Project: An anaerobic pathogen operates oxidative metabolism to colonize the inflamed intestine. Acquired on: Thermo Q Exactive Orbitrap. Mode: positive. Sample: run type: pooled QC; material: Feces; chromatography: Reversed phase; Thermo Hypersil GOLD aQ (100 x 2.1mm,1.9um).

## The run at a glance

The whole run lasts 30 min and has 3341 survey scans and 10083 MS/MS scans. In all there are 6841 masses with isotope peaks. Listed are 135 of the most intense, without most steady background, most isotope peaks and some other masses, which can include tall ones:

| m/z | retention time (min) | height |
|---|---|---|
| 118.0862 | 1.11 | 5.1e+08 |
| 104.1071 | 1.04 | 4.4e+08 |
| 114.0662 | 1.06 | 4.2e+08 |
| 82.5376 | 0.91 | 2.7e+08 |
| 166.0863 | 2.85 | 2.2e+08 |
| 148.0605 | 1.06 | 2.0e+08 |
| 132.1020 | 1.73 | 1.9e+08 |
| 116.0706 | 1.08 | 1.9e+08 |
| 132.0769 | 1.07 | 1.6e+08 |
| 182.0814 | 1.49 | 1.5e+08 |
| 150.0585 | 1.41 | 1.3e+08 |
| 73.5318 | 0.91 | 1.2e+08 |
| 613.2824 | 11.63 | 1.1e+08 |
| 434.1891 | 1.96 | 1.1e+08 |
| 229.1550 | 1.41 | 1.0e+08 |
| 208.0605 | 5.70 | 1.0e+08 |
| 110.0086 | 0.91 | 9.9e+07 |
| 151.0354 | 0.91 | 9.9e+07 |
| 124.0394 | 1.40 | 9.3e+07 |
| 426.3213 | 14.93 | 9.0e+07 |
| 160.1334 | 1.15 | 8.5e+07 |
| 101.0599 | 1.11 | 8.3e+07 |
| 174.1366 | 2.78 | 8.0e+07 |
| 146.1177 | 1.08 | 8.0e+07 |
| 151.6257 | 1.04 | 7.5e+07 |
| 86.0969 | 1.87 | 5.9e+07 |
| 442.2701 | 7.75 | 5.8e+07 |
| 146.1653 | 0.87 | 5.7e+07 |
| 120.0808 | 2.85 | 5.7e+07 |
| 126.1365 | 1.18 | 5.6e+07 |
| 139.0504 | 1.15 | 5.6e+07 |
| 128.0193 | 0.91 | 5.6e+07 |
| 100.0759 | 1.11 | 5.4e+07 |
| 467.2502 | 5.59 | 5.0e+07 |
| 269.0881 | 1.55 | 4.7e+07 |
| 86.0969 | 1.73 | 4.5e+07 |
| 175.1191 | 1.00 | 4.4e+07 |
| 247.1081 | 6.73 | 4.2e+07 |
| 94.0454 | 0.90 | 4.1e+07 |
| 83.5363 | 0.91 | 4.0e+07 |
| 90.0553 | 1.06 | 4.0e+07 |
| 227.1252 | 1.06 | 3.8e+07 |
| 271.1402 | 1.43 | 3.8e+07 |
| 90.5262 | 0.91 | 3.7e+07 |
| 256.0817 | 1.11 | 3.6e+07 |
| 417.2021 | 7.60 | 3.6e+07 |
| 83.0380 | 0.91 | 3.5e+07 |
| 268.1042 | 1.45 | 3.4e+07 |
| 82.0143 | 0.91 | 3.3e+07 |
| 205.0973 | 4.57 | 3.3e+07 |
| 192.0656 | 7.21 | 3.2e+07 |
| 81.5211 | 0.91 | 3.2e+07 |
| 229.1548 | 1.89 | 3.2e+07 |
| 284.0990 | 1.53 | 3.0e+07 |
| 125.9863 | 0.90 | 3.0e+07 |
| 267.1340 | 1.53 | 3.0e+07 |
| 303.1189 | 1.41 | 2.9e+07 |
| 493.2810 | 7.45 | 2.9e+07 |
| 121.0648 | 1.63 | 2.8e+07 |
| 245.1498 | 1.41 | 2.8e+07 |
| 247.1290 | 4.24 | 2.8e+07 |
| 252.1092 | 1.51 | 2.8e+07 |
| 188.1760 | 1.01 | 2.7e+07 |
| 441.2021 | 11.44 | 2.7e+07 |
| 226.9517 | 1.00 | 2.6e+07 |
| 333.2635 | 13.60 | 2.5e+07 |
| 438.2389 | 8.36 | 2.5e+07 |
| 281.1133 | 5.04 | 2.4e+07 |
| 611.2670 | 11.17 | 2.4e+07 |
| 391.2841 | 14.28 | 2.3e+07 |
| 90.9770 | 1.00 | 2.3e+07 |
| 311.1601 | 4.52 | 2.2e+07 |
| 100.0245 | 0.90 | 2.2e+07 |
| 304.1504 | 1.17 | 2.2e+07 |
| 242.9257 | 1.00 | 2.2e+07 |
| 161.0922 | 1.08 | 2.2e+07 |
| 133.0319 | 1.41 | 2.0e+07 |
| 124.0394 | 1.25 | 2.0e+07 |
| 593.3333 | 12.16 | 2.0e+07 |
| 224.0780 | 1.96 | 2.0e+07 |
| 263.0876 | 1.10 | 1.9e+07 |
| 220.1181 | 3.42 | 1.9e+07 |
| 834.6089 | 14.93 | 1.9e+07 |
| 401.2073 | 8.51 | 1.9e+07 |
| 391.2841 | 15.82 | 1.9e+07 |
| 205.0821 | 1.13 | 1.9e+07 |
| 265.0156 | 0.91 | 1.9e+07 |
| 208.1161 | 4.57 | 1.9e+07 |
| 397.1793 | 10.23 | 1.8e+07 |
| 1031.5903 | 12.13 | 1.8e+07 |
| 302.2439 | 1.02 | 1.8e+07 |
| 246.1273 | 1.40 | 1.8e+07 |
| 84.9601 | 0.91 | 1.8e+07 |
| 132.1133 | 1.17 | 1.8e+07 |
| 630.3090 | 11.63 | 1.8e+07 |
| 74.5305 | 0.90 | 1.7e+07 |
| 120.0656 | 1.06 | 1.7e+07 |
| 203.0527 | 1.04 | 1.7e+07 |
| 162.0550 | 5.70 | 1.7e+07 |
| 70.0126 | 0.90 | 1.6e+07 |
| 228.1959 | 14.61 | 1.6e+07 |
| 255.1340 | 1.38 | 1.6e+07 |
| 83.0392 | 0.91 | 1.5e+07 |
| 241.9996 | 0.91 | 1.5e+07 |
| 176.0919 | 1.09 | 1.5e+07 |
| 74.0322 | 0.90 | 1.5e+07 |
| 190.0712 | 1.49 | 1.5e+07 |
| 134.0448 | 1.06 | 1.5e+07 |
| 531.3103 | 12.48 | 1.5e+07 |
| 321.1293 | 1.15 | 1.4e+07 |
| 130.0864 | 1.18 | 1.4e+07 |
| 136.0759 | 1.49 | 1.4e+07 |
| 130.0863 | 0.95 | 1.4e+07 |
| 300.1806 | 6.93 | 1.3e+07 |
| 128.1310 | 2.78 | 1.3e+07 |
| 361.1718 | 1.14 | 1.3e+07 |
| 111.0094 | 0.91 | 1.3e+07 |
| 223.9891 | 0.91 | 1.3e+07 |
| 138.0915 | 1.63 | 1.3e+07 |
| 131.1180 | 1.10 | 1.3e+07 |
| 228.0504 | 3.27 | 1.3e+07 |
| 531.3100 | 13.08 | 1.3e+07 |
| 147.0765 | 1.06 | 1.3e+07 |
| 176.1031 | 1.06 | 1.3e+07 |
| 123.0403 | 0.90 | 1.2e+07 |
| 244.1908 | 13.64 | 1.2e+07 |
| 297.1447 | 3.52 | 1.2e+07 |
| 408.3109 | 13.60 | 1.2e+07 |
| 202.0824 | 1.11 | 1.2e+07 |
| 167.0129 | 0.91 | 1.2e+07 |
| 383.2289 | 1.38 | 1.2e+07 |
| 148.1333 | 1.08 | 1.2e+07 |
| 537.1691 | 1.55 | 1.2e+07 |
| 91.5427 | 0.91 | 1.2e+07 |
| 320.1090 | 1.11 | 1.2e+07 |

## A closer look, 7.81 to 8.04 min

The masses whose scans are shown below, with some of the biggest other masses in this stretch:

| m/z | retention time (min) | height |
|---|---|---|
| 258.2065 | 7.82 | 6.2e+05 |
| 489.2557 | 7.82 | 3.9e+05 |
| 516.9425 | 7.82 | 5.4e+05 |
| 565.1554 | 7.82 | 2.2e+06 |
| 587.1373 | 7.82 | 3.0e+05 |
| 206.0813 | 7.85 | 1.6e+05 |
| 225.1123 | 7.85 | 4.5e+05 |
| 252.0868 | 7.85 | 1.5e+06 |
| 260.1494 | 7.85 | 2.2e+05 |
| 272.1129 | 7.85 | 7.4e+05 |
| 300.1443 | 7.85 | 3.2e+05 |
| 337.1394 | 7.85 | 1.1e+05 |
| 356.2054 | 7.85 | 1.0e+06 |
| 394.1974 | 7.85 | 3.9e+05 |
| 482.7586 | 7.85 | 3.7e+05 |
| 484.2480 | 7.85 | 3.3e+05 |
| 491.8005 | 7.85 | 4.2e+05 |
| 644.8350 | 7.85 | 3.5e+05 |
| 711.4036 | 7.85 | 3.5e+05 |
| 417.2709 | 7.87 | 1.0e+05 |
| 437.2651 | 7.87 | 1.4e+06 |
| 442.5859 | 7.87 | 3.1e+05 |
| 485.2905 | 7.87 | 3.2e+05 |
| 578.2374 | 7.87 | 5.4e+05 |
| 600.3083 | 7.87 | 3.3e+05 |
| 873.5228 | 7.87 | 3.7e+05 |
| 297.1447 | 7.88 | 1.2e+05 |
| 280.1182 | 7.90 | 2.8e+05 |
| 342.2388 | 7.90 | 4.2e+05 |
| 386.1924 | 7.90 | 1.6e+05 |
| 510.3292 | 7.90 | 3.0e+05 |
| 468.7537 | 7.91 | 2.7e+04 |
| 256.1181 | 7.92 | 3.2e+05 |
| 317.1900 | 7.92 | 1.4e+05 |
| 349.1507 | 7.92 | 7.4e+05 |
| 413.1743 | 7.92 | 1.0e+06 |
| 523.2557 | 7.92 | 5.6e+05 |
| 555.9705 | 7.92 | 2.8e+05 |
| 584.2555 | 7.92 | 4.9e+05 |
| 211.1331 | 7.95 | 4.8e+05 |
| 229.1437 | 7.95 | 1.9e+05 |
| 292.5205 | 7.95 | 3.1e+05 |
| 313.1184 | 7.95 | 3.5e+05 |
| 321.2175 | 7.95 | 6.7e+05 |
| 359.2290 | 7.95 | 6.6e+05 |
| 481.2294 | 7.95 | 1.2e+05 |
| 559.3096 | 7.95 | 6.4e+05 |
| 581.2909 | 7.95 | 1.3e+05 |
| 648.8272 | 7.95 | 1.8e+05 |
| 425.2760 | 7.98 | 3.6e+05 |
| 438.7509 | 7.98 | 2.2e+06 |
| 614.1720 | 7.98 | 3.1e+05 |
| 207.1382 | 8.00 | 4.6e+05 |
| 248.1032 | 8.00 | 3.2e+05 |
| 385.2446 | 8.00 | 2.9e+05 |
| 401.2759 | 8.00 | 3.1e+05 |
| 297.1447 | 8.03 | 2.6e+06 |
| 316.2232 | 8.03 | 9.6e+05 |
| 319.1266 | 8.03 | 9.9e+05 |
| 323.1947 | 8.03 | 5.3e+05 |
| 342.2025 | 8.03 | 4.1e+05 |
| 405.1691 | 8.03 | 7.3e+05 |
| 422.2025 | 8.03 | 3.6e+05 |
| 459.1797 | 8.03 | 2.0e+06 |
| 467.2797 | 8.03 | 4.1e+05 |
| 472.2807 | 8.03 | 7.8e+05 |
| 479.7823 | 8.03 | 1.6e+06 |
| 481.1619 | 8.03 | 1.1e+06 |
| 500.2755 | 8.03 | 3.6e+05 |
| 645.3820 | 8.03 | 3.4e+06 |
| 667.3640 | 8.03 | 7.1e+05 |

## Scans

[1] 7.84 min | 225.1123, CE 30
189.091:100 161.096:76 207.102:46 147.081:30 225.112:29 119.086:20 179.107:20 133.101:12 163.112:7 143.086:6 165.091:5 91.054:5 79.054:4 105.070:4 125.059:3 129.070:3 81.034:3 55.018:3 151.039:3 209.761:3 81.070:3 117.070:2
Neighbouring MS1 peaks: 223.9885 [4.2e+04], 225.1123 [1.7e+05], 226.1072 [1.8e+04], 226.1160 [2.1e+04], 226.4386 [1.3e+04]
Ion formula C12H17O4+; adduct and structure open.
Fragment ions: 79.054 = C6H7+ loss of C6H10O4 | 91.054 = C7H7+ loss of C5H10O4 | 105.070 = C8H9+ loss of C4H8O4 | 119.086 = C9H11+ loss of C3H6O4 | 133.101 = C10H13+ loss of C2H4O4 | 143.086 = C11H11+ | 147.081 = C10H11O+ loss of C2H6O3 | 161.096 = C11H13O+ loss of CH2O2 + H2O | 163.112 = C11H15O+ loss of CH2O3 | 165.091 = C10H13O2+ loss of C2H4O2 | 179.107 = C11H15O2+ loss of CH2O2 | 189.091 = C12H13O2+ loss of 2 H2O | 207.102 = C12H15O3+ loss of H2O | 225.112 = C12H17O4+ precursor

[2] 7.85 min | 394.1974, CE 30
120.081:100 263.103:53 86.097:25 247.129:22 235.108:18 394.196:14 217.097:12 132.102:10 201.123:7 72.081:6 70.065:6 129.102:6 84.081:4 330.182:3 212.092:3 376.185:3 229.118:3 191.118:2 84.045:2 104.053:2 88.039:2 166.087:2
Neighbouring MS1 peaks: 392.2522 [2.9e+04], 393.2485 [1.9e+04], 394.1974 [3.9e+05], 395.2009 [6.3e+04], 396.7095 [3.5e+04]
Ion C19H28N3O6+, likely [M+H]+ of C19H27N3O6; structure open. Likely class: Polypeptides.
Structure candidates for C19H27N3O6 [M+H]+, most likely first: Phe-Asp-Ile, CCC(C)C(NC(=O)C(CC(=O)O)NC(=O)C(N)Cc1ccccc1)C(=O)O (0.19) | Phe-Asp-Leu, CC(C)CC(NC(=O)C(CC(=O)O)NC(=O)C(N)Cc1ccccc1)C(=O)O (0.13) | none of these (0.68)
Fragment ions: 70.065 = C4H8N+ | 72.081 = C4H10N+ | 86.097 = C5H12N+ | 120.081 = C8H10N+ | 129.102 = C6H13N2O+ | 132.102 = C6H14NO2+ | 201.123 = C9H17N2O3+ loss of C10H11NO3 | 217.097 = C12H13N2O2+ loss of C7H15NO4 | 235.108 = C12H15N2O3+ loss of C7H13NO3 | 247.129 = C10H19N2O5+ loss of C9H9NO | 263.103 = C13H15N2O4+ loss of C6H13NO2 | 394.196 = C19H28N3O6+ precursor

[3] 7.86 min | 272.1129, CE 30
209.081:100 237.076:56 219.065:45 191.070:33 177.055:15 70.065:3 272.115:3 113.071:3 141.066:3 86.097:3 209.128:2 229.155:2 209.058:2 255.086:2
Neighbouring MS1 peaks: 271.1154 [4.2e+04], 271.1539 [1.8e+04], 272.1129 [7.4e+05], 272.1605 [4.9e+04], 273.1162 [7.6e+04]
Ion formula C12H18NO6+; adduct and structure open. Likely class: Phenylpropanoic acids.
Fragment ions: 177.055 = C10H9O3+ | 191.070 = C11H11O3+ | 209.081 = C11H13O4+ loss of CH5NO2 | 219.065 = C12H11O4+ loss of 2 H2O + NH3 | 237.076 = C12H13O5+ loss of H2O + NH3 | 272.115 = C12H18NO6+ precursor

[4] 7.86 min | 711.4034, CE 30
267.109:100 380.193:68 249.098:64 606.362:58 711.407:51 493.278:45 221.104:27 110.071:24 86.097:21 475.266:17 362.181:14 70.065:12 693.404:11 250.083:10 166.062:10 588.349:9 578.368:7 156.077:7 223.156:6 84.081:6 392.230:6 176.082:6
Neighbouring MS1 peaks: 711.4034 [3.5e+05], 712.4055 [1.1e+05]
Ion C32H55N8O10+, likely [M+H]+ of C32H54N8O10; structure open. Likely class: Polypeptides.
Fragment ions: 70.065 = C4H8N+ | 84.081 = C5H10N+ | 86.097 = C5H12N+ | 110.071 = C5H8N3+ | 156.077 = C6H10N3O2+ | 166.062 = C7H8N3O2+ | 176.082 = C9H10N3O+ | 221.104 = C10H13N4O2+ | 223.156 = C11H19N4O+ | 249.098 = C11H13N4O3+ | 267.109 = C11H15N4O4+ | 362.181 = C16H28NO8+ | 493.278 = C23H37N6O6+ | 578.368 = C28H48N7O6+ loss of C4H7NO4 | 588.349 = C28H50N3O10+ loss of C4H5N5 | 606.362 = C29H48N7O7+ loss of C3H7NO3 | 711.407 = C32H55N8O10+ precursor

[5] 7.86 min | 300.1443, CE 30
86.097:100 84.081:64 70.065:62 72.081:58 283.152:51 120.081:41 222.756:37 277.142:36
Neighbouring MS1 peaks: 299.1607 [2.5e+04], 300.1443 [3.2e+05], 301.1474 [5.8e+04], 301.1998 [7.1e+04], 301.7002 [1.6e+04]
Ion formula probably C14H22NO6+.
Fragment ions: 70.065 = C4H8N+ | 72.081 = C4H10N+ | 84.081 = C5H10N+ | 86.097 = C5H12N+ | 120.081 = C8H10N+ loss of C6H12O6

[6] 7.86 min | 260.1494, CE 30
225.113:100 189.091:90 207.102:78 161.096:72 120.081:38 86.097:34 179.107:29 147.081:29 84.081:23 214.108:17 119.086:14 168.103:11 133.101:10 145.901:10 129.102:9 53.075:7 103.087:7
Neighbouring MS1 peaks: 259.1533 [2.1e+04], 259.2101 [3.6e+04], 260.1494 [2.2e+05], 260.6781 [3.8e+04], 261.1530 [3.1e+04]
Ion formula C12H22NO5+; adduct and structure open.
Fragment ions: 119.086 = C9H11+ | 133.101 = C10H13+ | 147.081 = C10H11O+ | 161.096 = C11H13O+ | 168.103 = C9H14NO2+ loss of C3H8O3 | 179.107 = C11H15O2+ | 189.091 = C12H13O2+ | 207.102 = C12H15O3+ loss of 2 H2O + NH3 | 214.108 = C10H16NO4+ loss of C2H6O | 225.113 = C12H17O4+ loss of H2O + NH3

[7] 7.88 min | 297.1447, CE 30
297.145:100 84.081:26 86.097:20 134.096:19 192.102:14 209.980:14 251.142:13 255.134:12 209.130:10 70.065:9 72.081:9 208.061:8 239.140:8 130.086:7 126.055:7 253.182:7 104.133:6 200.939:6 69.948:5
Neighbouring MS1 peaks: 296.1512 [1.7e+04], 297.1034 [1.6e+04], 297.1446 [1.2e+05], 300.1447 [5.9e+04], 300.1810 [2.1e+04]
Ion formula probably C14H21N2O5+.
Fragment ions: 70.065 = C4H8N+ | 72.081 = C4H10N+ | 84.081 = C5H10N+ | 86.097 = C5H12N+ | 126.055 = C6H8NO2+ loss of C8H13NO3 | 130.086 = C6H12NO2+ loss of C8H9NO3 | 134.096 = C9H12N+ loss of C5H9NO5 | 192.102 = C11H14NO2+ loss of C3H7NO3 | 208.061 = C10H10NO4+ loss of C4H11NO | 209.130 = C11H17N2O2+ loss of C3H4O3 | 239.140 = C12H19N2O3+ loss of C2H2O2 | 255.134 = C12H19N2O4+ loss of C2H2O | 297.145 = C14H21N2O5+ precursor

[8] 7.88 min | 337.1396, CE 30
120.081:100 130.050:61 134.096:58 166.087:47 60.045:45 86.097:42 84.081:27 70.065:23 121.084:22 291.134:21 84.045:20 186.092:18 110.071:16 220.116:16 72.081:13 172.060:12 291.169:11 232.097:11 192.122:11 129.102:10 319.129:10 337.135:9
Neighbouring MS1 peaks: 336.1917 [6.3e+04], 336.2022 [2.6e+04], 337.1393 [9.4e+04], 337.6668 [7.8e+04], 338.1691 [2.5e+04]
Ion C16H21N2O6+, likely [M+H]+ of C16H20N2O6; structure open. Likely class: Carboxylic acids and derivatives.
Structure candidates for C16H20N2O6 [M+H]+, most likely first: CC(=O)NC(Cc1ccccc1)C(=O)NC(CCC(=O)O)C(=O)O (0.14) | CC(=O)NC(CCC(=O)NC(Cc1ccccc1)C(=O)O)C(=O)O (in silico) (0.11) | CC(=O)NC(CCC(=O)O)C(=O)NC(Cc1ccccc1)C(=O)O (in silico) (0.06) | none of these (0.69)
Fragment ions: 60.045 = C2H6NO+ | 70.065 = C4H8N+ | 72.081 = C4H10N+ | 84.045 = C4H6NO+ | 84.081 = C5H10N+ | 86.097 = C5H12N+ | 120.081 = C8H10N+ | 129.102 = C6H13N2O+ | 130.050 = C5H8NO3+ | 134.096 = C9H12N+ | 166.087 = C9H12NO2+ loss of C7H9NO4 | 172.060 = C7H10NO4+ loss of C9H11NO2 | 186.092 = C12H12NO+ loss of C4H9NO5 | 232.097 = C13H14NO3+ loss of C3H7NO3 | 291.134 = C15H19N2O4+ loss of CH2O2 | 319.129 = C16H19N2O5+ loss of H2O

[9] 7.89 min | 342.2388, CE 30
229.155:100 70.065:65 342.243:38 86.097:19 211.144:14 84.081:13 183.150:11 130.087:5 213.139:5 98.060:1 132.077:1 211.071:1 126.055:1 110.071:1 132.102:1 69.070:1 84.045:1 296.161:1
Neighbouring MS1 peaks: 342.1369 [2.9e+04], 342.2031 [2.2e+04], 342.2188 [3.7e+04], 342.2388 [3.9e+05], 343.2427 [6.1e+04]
[M+H]+, C17H31N3O4, CCC(C)C(N)C(=O)N1CCCC1C(=O)NC(C(=O)O)C(C)CC, diprotin A [level 2] No standard was run, so an isomer is possible. Class: Organic acids and derivatives / Carboxylic acids and derivatives.
Fragment ions: 69.070 = C5H9+ | 70.065 = C4H8N+ | 86.097 = C5H12N+ | 98.060 = C5H8NO+ | 126.055 = C6H8NO2+ | 132.102 = C6H14NO2+ | 183.150 = C10H19N2O+ loss of C7H13NO3 | 211.144 = C11H19N2O2+ loss of C6H13NO2 | 229.155 = C11H21N2O3+ loss of C6H11NO

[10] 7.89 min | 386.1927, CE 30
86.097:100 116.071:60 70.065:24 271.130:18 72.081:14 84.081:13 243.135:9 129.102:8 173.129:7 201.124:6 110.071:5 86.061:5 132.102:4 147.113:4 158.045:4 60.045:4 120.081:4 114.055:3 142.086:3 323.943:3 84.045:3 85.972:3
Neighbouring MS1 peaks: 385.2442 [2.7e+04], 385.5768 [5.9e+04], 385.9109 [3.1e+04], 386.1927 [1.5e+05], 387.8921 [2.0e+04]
Ion C17H28N3O7+, likely [M+H]+ of C17H27N3O7; structure open. Likely class: Carboxylic acids and derivatives.
Fragment ions: 70.065 = C4H8N+ | 72.081 = C4H10N+ | 84.081 = C5H10N+ | 86.061 = C4H8NO+ | 86.097 = C5H12N+ | 110.071 = C5H8N3+ | 116.071 = C5H10NO2+ | 129.102 = C6H13N2O+ | 132.102 = C6H14NO2+ | 147.113 = C6H15N2O2+ | 158.045 = C6H8NO4+ | 173.129 = C8H17N2O2+ | 201.124 = C9H17N2O3+ loss of C8H11NO4 | 243.135 = C11H19N2O4+ loss of C6H9NO3 | 271.130 = C12H19N2O5+ loss of C5H9NO2

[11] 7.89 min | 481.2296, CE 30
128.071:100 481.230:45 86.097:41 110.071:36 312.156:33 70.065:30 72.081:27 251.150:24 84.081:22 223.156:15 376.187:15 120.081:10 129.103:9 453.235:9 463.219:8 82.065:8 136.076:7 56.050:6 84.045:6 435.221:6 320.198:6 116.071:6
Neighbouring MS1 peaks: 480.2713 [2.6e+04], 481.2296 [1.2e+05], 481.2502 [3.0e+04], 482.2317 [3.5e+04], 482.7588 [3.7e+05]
Ion formula probably C22H33N4O8+.
Fragment ions: 56.050 = C3H6N+ | 70.065 = C4H8N+ | 72.081 = C4H10N+ | 82.065 = C5H8N+ | 84.045 = C4H6NO+ | 84.081 = C5H10N+ | 86.097 = C5H12N+ | 110.071 = C5H8N3+ | 116.071 = C5H10NO2+ | 120.081 = C8H10N+ | 128.071 = C6H10NO2+ | 129.103 = C6H13N2O+ | 136.076 = C8H10NO+ | 223.156 = C11H19N4O+ | 251.150 = C12H19N4O2+ | 312.156 = C14H22N3O5+ loss of C8H11NO3 | 376.187 = C19H26N3O5+ loss of C3H7NO3 | 453.235 = C21H33N4O7+ loss of CO | 463.219 = C22H31N4O7+ loss of H2O | 481.230 = C22H33N4O8+ precursor

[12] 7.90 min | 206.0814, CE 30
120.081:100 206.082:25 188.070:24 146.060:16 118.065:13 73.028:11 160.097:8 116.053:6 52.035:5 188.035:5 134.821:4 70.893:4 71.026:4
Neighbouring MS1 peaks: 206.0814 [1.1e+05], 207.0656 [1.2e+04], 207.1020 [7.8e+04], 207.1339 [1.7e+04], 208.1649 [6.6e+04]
Ion formula C11H12NO3+; adduct and structure open. May be an in-source fragment.
Fragment ions: 73.028 = C3H5O2+ loss of C8H7NO | 118.065 = C8H8N+ loss of C3H4O3 | 120.081 = C8H10N+ loss of C3H2O3 | 146.060 = C9H8NO+ loss of C2H4O2 | 188.070 = C11H10NO2+ loss of H2O | 206.082 = C11H12NO3+ precursor

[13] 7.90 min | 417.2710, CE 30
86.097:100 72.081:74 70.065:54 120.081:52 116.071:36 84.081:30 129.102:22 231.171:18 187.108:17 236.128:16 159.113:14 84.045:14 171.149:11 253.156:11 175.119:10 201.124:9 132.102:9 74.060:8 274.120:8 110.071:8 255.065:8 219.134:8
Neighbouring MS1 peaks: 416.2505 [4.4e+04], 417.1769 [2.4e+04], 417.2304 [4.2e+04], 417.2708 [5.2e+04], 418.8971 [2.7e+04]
Ion C19H37N4O6+, likely [M+H]+ of C19H36N4O6; structure open. The spectrum may be mixed.
Fragment ions: 70.065 = C4H8N+ | 72.081 = C4H10N+ | 74.060 = C3H8NO+ | 84.045 = C4H6NO+ | 84.081 = C5H10N+ | 86.097 = C5H12N+ | 110.071 = C5H8N3+ | 116.071 = C5H10NO2+ | 120.081 = C8H10N+ | 129.102 = C6H13N2O+ | 132.102 = C6H14NO2+ | 159.113 = C7H15N2O2+ | 171.149 = C9H19N2O+ | 175.119 = C6H15N4O2+ | 187.108 = C8H15N2O3+ | 201.124 = C9H17N2O3+ | 219.134 = C9H19N2O4+ loss of C10H18N2O2 | 231.171 = C11H23N2O3+ loss of C8H14N2O3

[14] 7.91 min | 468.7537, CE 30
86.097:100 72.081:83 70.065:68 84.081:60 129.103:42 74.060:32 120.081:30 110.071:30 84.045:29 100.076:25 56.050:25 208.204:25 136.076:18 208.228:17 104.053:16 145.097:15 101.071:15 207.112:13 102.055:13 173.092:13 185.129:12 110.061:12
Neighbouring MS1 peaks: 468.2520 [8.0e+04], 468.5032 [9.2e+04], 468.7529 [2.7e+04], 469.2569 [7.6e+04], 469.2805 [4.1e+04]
Small ions: 173.092 C7H13N2O3+, 145.097 C6H13N2O2+, 136.076 C8H10NO+, 129.103 C6H13N2O+, 120.081 C8H10N+, 110.071 C5H8N3+, 102.055 C4H8NO2+, 101.071 C4H9N2O+, 100.076 C5H10NO+, 86.097 C5H12N+, 84.081 C5H10N+, 84.045 C4H6NO+, 74.060 C3H8NO+, 72.081 C4H10N+, 70.065 C4H8N+, 56.050 C3H6N+. No formula scored well. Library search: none. The spectrum may be mixed.

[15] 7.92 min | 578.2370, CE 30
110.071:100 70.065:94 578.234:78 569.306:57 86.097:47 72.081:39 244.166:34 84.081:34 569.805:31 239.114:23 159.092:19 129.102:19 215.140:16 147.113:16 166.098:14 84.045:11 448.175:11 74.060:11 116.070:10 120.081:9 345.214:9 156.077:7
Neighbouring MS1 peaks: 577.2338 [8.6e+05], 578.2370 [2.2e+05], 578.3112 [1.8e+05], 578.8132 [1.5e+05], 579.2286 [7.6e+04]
Small ions: 166.098 C8H12N3O+, 159.092 C10H11N2+, 156.077 C6H10N3O2+, 147.113 C6H15N2O2+, 129.102 C6H13N2O+, 120.081 C8H10N+, 110.071 C5H8N3+, 86.097 C5H12N+, 84.081 C5H10N+, 84.045 C4H6NO+, 74.060 C3H8NO+, 72.081 C4H10N+, 70.065 C4H8N+. No formula scored well. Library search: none. The spectrum may be mixed.

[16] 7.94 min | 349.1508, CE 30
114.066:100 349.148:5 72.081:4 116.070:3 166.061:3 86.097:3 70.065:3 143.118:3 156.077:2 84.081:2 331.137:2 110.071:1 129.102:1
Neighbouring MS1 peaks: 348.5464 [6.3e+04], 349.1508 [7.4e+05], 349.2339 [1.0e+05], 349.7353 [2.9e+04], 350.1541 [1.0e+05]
Formula C16H20N4O5 ([M+H]+), rings plus double bonds: 9. No structure assigned.
Fragment ions: 72.081 = C4H10N+ | 114.066 = C4H8N3O+ | 349.148 = C16H21N4O5+ precursor

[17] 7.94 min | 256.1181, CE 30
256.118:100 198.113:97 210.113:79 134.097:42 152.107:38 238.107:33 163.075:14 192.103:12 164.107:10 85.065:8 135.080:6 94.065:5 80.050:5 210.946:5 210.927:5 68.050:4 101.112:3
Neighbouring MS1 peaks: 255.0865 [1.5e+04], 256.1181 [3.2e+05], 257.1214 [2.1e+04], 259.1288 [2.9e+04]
Ion C12H18NO5+, likely [M+H]+ of C12H17NO5; structure open.
Fragment ions: 68.050 = C4H6N+ loss of C8H12O5 | 80.050 = C5H6N+ loss of C7H12O5 | 85.065 = C5H9O+ loss of C7H9NO4 | 94.065 = C6H8N+ loss of C6H10O5 | 134.097 = C9H12N+ loss of C3H6O5 | 135.080 = C9H11O+ loss of C3H7NO4 | 152.107 = C9H14NO+ loss of C3H4O4 | 163.075 = C10H11O2+ loss of C2H7NO3 | 164.107 = C10H14NO+ loss of C2H4O4 | 192.103 = C11H14NO2+ loss of CH2O2 + H2O | 198.113 = C10H16NO3+ loss of C2H2O2 | 210.113 = C11H16NO3+ loss of CH2O2 | 238.107 = C12H16NO4+ loss of H2O | 256.118 = C12H18NO5+ precursor

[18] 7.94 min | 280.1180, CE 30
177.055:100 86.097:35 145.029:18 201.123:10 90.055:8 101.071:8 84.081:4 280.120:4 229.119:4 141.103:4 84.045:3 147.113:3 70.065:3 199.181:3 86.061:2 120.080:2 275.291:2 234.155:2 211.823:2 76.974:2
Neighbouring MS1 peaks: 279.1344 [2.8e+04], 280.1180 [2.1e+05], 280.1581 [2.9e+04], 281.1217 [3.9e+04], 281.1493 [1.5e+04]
Ion C14H18NO5+, likely [M+H]+ of C14H17NO5; structure open.
Structure candidates for C14H17NO5 [M+H]+, most likely first: COc1cc(C=CC(=O)NCCCC(=O)O)ccc1O (in silico) (0.07) | COc1cc(C=CC(=O)O)ccc1OC(=O)CCCN (in silico) (0.06) | none of these (0.87)
Fragment ions: 84.081 = C5H10N+ loss of C9H8O5 | 86.097 = C5H12N+ loss of C9H6O5 | 90.055 = C3H8NO2+ loss of C11H10O3 | 145.029 = C9H5O2+ loss of C5H13NO3 | 177.055 = C10H9O3+ loss of C4H9NO2 | 280.120 = C14H18NO5+ precursor

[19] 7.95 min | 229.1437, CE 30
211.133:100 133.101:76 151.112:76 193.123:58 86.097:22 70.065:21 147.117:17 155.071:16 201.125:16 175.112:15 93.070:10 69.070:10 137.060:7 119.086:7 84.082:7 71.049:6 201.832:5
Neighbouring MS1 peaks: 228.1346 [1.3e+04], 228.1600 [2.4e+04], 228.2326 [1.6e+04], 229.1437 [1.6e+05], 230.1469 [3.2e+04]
Best formula C12H20O4 as [M+H]+; not identified further.
Fragment ions: 69.070 = C5H9+ loss of C7H12O4 | 71.049 = C4H7O+ loss of C8H14O3 | 93.070 = C7H9+ loss of C5H12O4 | 119.086 = C9H11+ | 133.101 = C10H13+ | 147.117 = C11H15+ | 151.112 = C10H15O+ loss of C2H6O3 | 155.071 = C8H11O3+ loss of C4H10O | 175.112 = C12H15O+ loss of 3 H2O | 193.123 = C12H17O2+ loss of 2 H2O | 211.133 = C12H19O3+ loss of H2O

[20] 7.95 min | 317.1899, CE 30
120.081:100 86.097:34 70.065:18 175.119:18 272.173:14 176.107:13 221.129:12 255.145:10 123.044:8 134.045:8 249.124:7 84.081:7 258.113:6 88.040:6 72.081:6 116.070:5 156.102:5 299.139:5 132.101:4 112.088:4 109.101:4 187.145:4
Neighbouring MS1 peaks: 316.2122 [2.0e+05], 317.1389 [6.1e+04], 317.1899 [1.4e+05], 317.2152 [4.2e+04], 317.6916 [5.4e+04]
Small ions: 116.070 C5H10NO2+, 88.040 C3H6NO2+, 86.097 C5H12N+, 84.081 C5H10N+, 72.081 C4H10N+, 70.065 C4H8N+. No formula scored well. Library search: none. The spectrum may be mixed.

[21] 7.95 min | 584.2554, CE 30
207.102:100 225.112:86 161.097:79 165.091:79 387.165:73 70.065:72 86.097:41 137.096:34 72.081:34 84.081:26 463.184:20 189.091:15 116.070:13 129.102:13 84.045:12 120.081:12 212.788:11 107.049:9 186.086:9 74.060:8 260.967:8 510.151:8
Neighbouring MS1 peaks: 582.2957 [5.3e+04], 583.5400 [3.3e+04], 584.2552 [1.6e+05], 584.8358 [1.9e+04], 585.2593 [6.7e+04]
Ion formula C24H42NO15+; adduct and structure open.
Fragment ions: 107.049 = C7H7O+ | 137.096 = C9H13O+ | 161.097 = C11H13O+ | 165.091 = C10H13O2+ | 189.091 = C12H13O2+ | 207.102 = C12H15O3+ | 225.112 = C12H17O4+ | 387.165 = C18H27O9+ loss of C6H15NO6 | 463.184 = C23H29NO9+•

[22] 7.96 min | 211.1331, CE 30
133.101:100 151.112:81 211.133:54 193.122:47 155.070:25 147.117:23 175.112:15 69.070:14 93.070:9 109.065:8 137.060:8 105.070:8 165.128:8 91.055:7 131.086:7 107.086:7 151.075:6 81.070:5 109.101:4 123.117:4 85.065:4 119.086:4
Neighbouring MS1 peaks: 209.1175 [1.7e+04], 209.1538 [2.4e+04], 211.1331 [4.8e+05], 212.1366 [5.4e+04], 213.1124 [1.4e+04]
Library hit: Jasmonic acid; C12H18O3; [M+H]+; OC(=O)CC1CCC(=O)C1CC=CCC. (Lipids and lipid-like molecules > Fatty Acyls).
Fragment ions: 69.070 = C5H9+ (*CC=CCC) | 81.070 = C6H9+ loss of C6H10O3 | 85.065 = C5H9O+ loss of C7H10O2 | 91.055 = C7H7+ loss of C5H12O3 | 93.070 = C7H9+ loss of C5H10O3 | 105.070 = C8H9+ loss of C4H10O3 | 107.086 = C8H11+ loss of C4H8O3 | 109.065 = C7H9O+ loss of C5H10O2 | 109.101 = C8H13+ loss of C4H6O3 | 119.086 = C9H11+ loss of C3H8O3 | 123.117 = C9H15+ loss of C3H4O3 | 131.086 = C10H11+ | 133.101 = C10H13+ loss of C2H6O3 | 137.060 = C8H9O2+ loss of C4H10O | 147.117 = C11H15+ loss of CH2O2 + H2O | 151.075 = C9H11O2+ loss of C3H8O | 151.112 = C10H15O+ (*C1CCC(=O)C1CC=CCC) | 155.070 = C8H11O3+ (*CC1C(=O)CCC1CC(=O)O) | 165.128 = C11H17O+ loss of CH2O2 | 175.112 = C12H15O+ loss of 2 H2O | 193.122 = C12H17O2+ loss of H2O | 211.133 = C12H19O3+ precursor

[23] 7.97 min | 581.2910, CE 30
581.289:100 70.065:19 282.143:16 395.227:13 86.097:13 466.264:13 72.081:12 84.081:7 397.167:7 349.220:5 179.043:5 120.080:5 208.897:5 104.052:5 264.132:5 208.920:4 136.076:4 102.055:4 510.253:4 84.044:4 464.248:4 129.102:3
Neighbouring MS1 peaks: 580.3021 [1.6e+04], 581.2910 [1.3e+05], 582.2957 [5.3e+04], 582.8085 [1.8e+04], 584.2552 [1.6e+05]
Ion formula probably C24H42N6NaO9+.
Fragment ions: 70.065 = C4H8N+ | 72.081 = C4H10N+ | 84.044 = C4H6NO+ | 84.081 = C5H10N+ | 86.097 = C5H12N+ | 102.055 = C4H8NO2+ | 120.080 = C8H10N+ | 129.102 = C6H13N2O+ | 136.076 = C8H10NO+ | 179.043 = C6H8N2NaO3+ | 264.132 = C11H19N3NaO3+ | 282.143 = C11H21N3NaO4+ | 397.167 = C12H25N6O9+ loss of C12H17Na | 464.248 = C20H35N5NaO6+ loss of C4H7NO3 | 466.264 = C20H37N5NaO6+ loss of C4H5NO3 | 510.253 = C21H37N5NaO8+ loss of C3H5NO | 581.289 = C24H42N6NaO9+ precursor

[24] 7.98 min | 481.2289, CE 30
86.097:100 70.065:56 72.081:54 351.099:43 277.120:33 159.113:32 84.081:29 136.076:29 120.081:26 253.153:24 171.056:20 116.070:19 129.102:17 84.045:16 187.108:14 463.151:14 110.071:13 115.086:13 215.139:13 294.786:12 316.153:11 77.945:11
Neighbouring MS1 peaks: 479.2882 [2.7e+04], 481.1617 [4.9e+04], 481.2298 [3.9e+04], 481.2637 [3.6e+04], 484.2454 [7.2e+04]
Ion formula probably C22H33N4O8+. This spectrum alone may not be enough to confirm it. The spectrum may be mixed.
Fragment ions: 70.065 = C4H8N+ | 72.081 = C4H10N+ | 84.045 = C4H6NO+ | 84.081 = C5H10N+ | 86.097 = C5H12N+ | 110.071 = C5H8N3+ | 115.086 = C5H11N2O+ | 116.070 = C5H10NO2+ | 120.081 = C8H10N+ | 129.102 = C6H13N2O+ | 136.076 = C8H10NO+ | 159.113 = C7H15N2O2+ | 171.056 = C10H7N2O+ | 187.108 = C8H15N2O3+ | 215.139 = C10H19N2O3+

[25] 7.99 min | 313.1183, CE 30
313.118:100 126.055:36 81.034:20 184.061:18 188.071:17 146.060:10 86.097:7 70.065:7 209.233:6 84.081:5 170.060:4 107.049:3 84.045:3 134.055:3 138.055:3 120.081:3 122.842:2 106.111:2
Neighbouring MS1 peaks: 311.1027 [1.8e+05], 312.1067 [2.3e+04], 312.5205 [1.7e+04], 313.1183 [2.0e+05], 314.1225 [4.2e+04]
Ion C17H17N2O4+, likely [M+H]+ of C17H16N2O4; structure open. A better scan would help confirm this.
Structure candidates for C17H16N2O4 [M+H]+, most likely first: Calipyridone C, Cc1cc(O)cc(=O)n1C(Cc1c[nH]c2ccccc12)C(=O)O (0.45) | 2-(2,6-dihydroxyanilino)-3-(1H-indol-3-yl)propanoic acid, O=C(O)C(Cc1c[nH]c2ccccc12)Nc1c(O)cccc1O (0.03) | none of these (0.52)
Fragment ions: 70.065 = C4H8N+ | 81.034 = C5H5O+ | 84.045 = C4H6NO+ | 84.081 = C5H10N+ | 107.049 = C7H7O+ | 120.081 = C8H10N+ loss of C9H7NO4 | 126.055 = C6H8NO2+ loss of C11H9NO2 | 138.055 = C7H8NO2+ loss of C10H9NO2 | 146.060 = C9H8NO+ loss of C8H9NO3 | 170.060 = C11H8NO+ loss of C6H9NO3 | 184.061 = C8H10NO4+ loss of C9H7N | 188.071 = C11H10NO2+ loss of C6H7NO2 | 313.118 = C17H17N2O4+ precursor

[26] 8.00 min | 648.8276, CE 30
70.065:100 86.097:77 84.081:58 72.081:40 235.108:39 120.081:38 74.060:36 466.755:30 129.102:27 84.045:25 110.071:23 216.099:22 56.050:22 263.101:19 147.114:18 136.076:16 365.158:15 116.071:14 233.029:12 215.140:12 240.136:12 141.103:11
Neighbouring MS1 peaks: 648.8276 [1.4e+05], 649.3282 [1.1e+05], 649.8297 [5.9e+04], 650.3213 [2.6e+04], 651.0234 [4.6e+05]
Small ions: 141.103 C7H13N2O+, 136.076 C8H10NO+, 129.102 C6H13N2O+, 120.081 C8H10N+, 116.071 C5H10NO2+, 110.071 C5H8N3+, 86.097 C5H12N+, 84.081 C5H10N+, 74.060 C3H8NO+, 72.081 C4H10N+, 70.065 C4H8N+, 56.050 C3H6N+. No formula scored well. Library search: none.

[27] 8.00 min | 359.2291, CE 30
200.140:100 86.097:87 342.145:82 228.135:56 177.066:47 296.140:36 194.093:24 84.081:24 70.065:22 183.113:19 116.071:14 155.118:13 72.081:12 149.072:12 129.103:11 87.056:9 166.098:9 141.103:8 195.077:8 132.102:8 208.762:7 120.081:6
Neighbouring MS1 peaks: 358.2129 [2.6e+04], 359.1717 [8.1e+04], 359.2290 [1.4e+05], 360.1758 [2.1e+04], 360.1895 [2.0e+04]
Ion formula probably C16H31N4O5+.
Structure candidates for C16H30N4O5 [M+H]+, most likely first: Leu-Asn-Ile, CCC(C)C(NC(=O)C(CC(N)=O)NC(=O)C(N)CC(C)C)C(=O)O (0.08) | Leu-Asn-Leu, CC(C)CC(N)C(=O)NC(CC(N)=O)C(=O)NC(CC(C)C)C(=O)O (0.06) | Asn-Ile-Ile, CCC(C)C(NC(=O)C(NC(=O)C(N)CC(N)=O)C(C)CC)C(=O)O (0.06) | Asn-Leu-Leu, CC(C)CC(NC(=O)C(CC(C)C)NC(=O)C(N)CC(N)=O)C(=O)O (0.05) | none of these (0.75)
Fragment ions: 70.065 = C4H8N+ | 72.081 = C4H10N+ | 84.081 = C5H10N+ | 86.097 = C5H12N+ | 87.056 = C3H7N2O+ | 116.071 = C5H10NO2+ | 120.081 = C8H10N+ | 129.103 = C6H13N2O+ | 132.102 = C6H14NO2+ | 141.103 = C7H13N2O+ | 149.072 = C8H9N2O+ | 155.118 = C8H15N2O+ | 166.098 = C8H12N3O+ loss of C8H19NO4 | 177.066 = C9H9N2O2+ | 183.113 = C9H15N2O2+ loss of C7H16N2O3 | 194.093 = C9H12N3O2+ | 195.077 = C9H11N2O3+ | 200.140 = C9H18N3O2+ loss of C7H13NO3 | 228.135 = C10H18N3O3+ loss of C6H13NO2

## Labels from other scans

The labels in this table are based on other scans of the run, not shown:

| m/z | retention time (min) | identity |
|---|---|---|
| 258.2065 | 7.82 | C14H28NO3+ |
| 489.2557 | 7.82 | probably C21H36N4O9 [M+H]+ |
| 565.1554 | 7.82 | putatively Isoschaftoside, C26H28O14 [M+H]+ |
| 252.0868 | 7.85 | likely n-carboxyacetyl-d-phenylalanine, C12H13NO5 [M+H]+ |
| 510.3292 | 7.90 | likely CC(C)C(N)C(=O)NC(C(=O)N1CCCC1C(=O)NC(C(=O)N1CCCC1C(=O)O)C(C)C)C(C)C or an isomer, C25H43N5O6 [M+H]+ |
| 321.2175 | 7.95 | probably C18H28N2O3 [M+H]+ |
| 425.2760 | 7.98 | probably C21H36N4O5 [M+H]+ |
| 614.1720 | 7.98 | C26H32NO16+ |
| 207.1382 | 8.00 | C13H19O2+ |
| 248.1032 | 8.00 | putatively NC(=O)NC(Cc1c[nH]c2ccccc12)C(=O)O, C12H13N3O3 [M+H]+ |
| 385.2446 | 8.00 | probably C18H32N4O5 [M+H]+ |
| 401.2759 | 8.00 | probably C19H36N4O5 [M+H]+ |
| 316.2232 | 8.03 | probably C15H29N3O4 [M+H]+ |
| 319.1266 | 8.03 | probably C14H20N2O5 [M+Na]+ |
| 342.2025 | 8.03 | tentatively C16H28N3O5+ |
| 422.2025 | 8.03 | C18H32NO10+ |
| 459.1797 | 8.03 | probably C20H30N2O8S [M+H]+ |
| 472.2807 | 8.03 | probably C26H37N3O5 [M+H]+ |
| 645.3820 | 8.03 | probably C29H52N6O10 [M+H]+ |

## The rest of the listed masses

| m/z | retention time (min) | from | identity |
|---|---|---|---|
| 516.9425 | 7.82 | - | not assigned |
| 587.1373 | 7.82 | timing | probably [M+Na]+ of the molecule that gives 565.1554 (putatively Isoschaftoside) |
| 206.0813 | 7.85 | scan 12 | C11H12NO3+ |
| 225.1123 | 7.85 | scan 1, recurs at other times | C12H17O4+ (perhaps background, or a peak's tail) |
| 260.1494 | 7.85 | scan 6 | C12H22NO5+ |
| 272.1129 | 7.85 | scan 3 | C12H18NO6+ |
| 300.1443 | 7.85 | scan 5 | tentatively C14H22NO6+ |
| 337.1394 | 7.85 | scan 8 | probably C16H20N2O6 [M+H]+ |
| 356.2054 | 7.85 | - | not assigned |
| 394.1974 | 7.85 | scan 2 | probably C19H27N3O6 [M+H]+ |
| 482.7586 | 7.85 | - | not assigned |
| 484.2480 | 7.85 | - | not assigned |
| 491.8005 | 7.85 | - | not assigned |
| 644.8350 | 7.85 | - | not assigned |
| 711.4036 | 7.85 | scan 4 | probably C32H54N8O10 [M+H]+ |
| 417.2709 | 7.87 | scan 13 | probably C19H36N4O6 [M+H]+ (the spectrum may be mixed) |
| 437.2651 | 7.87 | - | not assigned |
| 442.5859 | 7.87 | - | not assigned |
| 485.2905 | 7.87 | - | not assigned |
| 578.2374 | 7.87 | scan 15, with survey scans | probably an isotope peak of 577.2340 |
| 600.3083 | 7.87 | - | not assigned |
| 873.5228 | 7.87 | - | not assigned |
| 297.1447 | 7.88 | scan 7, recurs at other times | tentatively C14H21N2O5+ (perhaps background, or a peak's tail) |
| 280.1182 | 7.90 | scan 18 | probably C14H17NO5 [M+H]+ |
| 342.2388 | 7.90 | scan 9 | putatively diprotin A or an isomer, C17H31N3O4 [M+H]+ |
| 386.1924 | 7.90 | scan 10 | probably C17H27N3O7 [M+H]+ |
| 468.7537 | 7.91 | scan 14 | not assigned |
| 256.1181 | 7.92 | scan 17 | probably C12H17NO5 [M+H]+ |
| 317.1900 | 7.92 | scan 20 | not assigned |
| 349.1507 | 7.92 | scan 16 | probably C16H20N4O5 [M+H]+ |
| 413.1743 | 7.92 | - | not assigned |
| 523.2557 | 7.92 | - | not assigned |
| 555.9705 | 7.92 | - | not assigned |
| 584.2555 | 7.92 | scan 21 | C24H42NO15+ |
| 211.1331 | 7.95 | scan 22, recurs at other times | putatively Jasmonic acid, C12H18O3 [M+H]+ (perhaps background, or a peak's tail) |
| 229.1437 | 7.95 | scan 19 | probably C12H20O4 [M+H]+ |
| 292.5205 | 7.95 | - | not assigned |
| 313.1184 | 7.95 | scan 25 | probably C17H16N2O4 [M+H]+ |
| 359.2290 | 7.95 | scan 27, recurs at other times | tentatively C16H31N4O5+ (perhaps background, or a peak's tail) |
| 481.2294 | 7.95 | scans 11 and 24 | tentatively C22H33N4O8+ |
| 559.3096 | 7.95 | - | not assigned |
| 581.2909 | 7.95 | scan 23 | tentatively C24H42N6NaO9+ |
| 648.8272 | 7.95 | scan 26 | not assigned |
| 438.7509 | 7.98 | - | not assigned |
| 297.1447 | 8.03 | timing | probably [M+H]+ of the molecule that gives 319.1266 (C14H20N2O5) |
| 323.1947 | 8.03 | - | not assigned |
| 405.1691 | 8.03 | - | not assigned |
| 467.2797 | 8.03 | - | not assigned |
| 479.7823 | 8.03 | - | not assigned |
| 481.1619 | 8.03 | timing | probably [M+Na]+ of the molecule that gives 459.1797 (C20H30N2O8S) |
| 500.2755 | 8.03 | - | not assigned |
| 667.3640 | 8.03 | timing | probably [M+Na]+ of the molecule that gives 645.3820 (C29H52N6O10) |

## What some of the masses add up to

- At 7.82 min, 2 masses probably come from one molecule, putatively Isoschaftoside (C26H28O14): 565.1554 [M+H]+ and 587.1373 [M+Na]+.
- At 8.03 min, 2 masses probably come from one molecule, C29H52N6O10: 645.3820 [M+H]+ and 667.3640 [M+Na]+.
- At 8.03 min, 2 masses probably come from one molecule, C20H30N2O8S: 459.1797 [M+H]+ and 481.1619 [M+Na]+.
- At 8.03 min, 2 masses probably come from one molecule, C14H20N2O5: 319.1266 [M+Na]+ and 297.1447 [M+H]+.